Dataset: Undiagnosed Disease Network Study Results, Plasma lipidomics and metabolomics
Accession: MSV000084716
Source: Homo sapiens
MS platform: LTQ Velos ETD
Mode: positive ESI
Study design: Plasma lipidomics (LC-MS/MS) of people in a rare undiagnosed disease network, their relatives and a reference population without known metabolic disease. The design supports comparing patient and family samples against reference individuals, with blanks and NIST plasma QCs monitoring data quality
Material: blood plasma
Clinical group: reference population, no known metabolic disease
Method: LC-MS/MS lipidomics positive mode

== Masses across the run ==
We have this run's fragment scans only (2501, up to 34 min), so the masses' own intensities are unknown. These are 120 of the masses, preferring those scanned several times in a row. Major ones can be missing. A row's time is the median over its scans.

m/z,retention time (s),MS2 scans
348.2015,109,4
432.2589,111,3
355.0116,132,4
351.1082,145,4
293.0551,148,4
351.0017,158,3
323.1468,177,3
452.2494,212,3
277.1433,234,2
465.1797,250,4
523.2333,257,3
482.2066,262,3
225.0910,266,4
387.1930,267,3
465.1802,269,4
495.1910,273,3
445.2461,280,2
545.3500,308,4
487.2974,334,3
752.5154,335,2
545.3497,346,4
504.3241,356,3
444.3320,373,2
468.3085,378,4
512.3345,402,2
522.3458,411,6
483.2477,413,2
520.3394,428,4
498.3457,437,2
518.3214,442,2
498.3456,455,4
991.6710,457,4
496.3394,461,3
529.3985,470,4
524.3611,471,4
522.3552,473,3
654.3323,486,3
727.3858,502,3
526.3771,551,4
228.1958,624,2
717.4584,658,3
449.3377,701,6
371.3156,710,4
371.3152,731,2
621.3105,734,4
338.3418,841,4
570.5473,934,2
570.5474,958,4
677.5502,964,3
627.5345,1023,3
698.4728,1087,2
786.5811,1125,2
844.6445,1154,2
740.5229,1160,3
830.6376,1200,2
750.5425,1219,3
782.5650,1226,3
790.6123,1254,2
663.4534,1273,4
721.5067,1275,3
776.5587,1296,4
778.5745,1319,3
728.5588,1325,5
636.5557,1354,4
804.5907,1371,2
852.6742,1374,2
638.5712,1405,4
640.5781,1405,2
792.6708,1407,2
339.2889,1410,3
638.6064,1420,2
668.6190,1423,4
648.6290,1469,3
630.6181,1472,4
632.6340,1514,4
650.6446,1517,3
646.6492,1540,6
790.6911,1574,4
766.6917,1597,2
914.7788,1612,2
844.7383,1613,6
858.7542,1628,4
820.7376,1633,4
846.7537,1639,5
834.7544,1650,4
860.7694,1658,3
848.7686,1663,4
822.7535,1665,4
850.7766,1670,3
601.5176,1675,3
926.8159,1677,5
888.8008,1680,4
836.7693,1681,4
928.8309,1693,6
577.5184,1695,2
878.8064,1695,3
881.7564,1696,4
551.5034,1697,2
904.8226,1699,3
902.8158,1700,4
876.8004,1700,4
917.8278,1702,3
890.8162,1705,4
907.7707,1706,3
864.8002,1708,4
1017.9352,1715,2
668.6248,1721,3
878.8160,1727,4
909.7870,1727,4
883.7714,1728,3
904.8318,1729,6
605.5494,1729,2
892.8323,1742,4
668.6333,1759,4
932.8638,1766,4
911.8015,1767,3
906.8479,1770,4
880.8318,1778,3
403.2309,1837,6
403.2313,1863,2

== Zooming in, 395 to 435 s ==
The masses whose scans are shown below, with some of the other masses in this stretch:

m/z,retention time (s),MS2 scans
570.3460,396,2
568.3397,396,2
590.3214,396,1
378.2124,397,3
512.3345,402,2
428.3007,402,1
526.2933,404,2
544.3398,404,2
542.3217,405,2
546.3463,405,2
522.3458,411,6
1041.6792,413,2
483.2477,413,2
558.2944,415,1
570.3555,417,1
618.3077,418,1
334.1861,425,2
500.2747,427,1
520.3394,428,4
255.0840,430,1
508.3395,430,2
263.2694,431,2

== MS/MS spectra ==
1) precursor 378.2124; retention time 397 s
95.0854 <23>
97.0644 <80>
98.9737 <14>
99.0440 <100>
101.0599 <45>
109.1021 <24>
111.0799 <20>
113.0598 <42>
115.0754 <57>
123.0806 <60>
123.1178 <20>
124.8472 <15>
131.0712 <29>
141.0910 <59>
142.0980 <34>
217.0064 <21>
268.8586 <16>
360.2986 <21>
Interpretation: Ion formula probably C17H32NO8+. The call may need more than this one scan. Confidence 0.53.
Peaks: 141.0910 C8H13O2+ | 131.0712 C6H11O3+ | 123.1178 C9H15+ | 123.0806 C8H11O+ | 115.0754 C6H11O2+ | 113.0598 C6H9O2+ | 111.0799 C7H11O+ | 109.1021 C8H13+ | 101.0599 C5H9O2+ | 99.0440 C5H7O2+ | 97.0644 C6H9O+ | 95.0854 C7H11+

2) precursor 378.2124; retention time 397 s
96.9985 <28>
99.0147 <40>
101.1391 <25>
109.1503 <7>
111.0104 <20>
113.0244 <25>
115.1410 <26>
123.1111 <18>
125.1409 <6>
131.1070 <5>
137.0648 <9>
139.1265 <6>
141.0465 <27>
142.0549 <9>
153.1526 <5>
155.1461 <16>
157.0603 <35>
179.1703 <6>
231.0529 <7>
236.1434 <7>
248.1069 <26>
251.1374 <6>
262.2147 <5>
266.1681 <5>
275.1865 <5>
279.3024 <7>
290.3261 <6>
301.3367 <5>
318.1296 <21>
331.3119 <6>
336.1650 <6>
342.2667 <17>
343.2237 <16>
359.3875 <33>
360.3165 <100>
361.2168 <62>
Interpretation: By mass alone: 157.0603 C6H9N2O3+, 131.1070 C7H15O2+.

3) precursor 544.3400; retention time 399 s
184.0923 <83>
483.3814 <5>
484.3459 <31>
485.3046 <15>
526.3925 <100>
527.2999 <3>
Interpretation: Ion formula C28H51NO7P+; adduct and structure open. A better scan would help confirm this. Some main peaks are unassigned, so the spectrum may be mixed.

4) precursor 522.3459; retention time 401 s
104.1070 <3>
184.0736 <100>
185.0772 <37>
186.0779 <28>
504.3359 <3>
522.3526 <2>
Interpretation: Tentatively the lipid LPC 18:2 (C26H50NO7P, [M+H]+). The selected precursor is its M+2 isotope peak. Confidence 0.52.

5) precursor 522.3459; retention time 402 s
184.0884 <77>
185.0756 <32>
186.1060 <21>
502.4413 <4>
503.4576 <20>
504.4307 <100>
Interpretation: Ion formula probably C26H51NO7P+. The selected precursor is its M+2 isotope peak.

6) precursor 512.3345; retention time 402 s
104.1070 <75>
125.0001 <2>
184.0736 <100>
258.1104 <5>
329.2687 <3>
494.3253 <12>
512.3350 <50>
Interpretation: Tentatively the lipid LPC 16:0;O (C24H50NO8P, [M+H]+). Confidence 0.97.
Peaks: 512.3350 C24H51NO8P+ precursor | 494.3253 C24H49NO7P+ loss of H2O | 258.1104 C8H21NO6P+ | 184.0736 C5H15NO4P+ | 104.1070 C5H14NO+

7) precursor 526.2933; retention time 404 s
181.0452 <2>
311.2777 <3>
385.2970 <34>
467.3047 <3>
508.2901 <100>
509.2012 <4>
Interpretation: Ion formula probably C30H36N7O2+. A better scan would help confirm this.

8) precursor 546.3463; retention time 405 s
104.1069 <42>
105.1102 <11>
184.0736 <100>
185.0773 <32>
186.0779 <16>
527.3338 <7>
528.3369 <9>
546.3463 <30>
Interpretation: Ion formula probably C28H51NO7P+. The selected precursor is its M+2 isotope peak. Confidence 0.55.

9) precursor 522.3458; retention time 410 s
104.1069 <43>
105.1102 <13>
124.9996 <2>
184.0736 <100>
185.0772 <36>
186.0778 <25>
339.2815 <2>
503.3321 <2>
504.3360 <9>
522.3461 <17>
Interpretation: Probably LPC 18:2, C26H50NO7P, as [M+H]+. The selected precursor is its M+2 isotope peak. Confidence 0.74.

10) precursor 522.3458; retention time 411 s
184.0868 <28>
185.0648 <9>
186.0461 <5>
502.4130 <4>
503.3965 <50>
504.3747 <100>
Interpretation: Ion formula C26H51NO7P+; adduct and structure open. The selected precursor is its M+2 isotope peak.

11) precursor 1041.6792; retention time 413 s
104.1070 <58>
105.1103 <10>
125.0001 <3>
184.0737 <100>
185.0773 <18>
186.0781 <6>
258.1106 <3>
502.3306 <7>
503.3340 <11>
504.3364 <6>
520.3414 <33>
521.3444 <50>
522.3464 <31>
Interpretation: Ion formula probably C52H101N2O14P2+. The selected precursor is its M+2 isotope peak. Confidence 0.77.

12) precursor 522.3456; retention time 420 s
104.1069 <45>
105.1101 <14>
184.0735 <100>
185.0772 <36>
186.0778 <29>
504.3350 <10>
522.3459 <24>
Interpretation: Losses from the precursor: H2O to 504.3350. By mass alone: 104.1069 C5H14NO+.

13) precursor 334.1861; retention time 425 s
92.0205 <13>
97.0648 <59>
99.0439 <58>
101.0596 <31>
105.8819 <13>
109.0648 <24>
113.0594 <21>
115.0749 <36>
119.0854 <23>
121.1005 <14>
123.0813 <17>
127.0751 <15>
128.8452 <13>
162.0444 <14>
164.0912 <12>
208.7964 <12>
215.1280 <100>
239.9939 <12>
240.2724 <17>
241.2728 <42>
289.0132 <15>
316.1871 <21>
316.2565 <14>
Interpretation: Likely formula C15H24O7 ([M+NH4]+, ion C15H28NO7+). A better scan would help confirm this. Confidence 0.73.
Peaks: 215.1280 C11H19O4+ | 164.0912 C6H14NO4+ | 127.0751 C7H11O2+ | 123.0813 C8H11O+ | 121.1005 C9H13+ | 119.0854 C9H11+ | 115.0749 C6H11O2+ | 113.0594 C6H9O2+ | 109.0648 C7H9O+ | 101.0596 C5H9O2+ | 99.0439 C5H7O2+ | 97.0648 C6H9O+

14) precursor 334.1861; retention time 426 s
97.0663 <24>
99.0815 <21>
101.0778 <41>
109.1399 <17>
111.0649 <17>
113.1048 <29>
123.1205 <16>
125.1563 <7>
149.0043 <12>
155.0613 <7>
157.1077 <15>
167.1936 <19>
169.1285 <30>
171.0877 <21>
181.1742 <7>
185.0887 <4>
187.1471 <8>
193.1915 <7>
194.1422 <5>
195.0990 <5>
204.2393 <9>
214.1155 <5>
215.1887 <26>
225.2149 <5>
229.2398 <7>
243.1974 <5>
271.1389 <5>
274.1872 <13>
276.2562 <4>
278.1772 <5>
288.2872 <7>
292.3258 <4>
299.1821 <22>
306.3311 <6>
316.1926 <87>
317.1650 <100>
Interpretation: Ion formula C15H28NO7+; adduct and structure open. A better scan would help confirm this.

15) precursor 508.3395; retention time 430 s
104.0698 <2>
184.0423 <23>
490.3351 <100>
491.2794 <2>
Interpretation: Ion formula probably C25H51NO7P+. A better scan would help confirm this.

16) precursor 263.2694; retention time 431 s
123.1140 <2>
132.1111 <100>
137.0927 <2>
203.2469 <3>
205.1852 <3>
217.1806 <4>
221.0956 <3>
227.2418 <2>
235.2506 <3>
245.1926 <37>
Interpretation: Ion formula probably C14H35N2O2+. A better scan would help confirm this. Some main peaks are unassigned, so the spectrum may be mixed.

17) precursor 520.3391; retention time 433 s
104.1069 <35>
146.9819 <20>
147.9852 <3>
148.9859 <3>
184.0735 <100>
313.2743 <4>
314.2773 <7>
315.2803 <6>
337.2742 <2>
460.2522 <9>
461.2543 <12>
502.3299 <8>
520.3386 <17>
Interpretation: Tentatively the lipid LPC 18:2 (C26H50NO7P, [M+H]+). Confidence 0.59.
Peaks: 520.3386 C26H51NO7P+ precursor | 502.3299 C26H49NO6P+ loss of H2O | 184.0735 C5H15NO4P+ | 104.1069 C5H14NO+

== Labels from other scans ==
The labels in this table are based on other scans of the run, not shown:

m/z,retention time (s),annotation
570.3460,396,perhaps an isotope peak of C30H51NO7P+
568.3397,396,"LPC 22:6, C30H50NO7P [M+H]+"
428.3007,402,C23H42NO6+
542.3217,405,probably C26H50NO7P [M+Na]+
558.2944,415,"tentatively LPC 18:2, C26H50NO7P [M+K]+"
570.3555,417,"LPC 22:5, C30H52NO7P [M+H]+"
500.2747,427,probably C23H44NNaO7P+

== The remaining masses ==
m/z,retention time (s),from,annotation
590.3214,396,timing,probably [M+Na]+ of the molecule that gives 568.3397 (LPC 22:6)
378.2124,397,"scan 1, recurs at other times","tentatively C17H32NO8+ (perhaps background, or a peak's tail)"
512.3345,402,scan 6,"tentatively LPC 16:0;O, C24H50NO8P [M+H]+"
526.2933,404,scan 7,tentatively C30H36N7O2+
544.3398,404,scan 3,probably C28H51NO7P+ (the spectrum may be mixed)
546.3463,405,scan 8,perhaps an isotope peak of C28H51NO7P+
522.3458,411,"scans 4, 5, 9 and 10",perhaps an isotope peak of C26H51NO7P+
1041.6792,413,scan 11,perhaps an isotope peak of C52H101N2O14P2+
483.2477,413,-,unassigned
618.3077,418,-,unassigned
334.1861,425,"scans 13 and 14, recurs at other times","probably C15H24O7 [M+NH4]+ (perhaps background, or a peak's tail)"
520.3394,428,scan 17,"tentatively LPC 18:2, C26H50NO7P [M+H]+"
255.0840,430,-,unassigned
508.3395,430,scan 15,tentatively C25H51NO7P+
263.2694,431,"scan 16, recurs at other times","tentatively C14H35N2O2+ (the spectrum may be mixed) (perhaps background, or a peak's tail)"

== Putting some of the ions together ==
- At 396 s, 2 masses probably come from one molecule, LPC 22:6 (C30H50NO7P): 568.3397 [M+H]+ and 590.3214 [M+Na]+.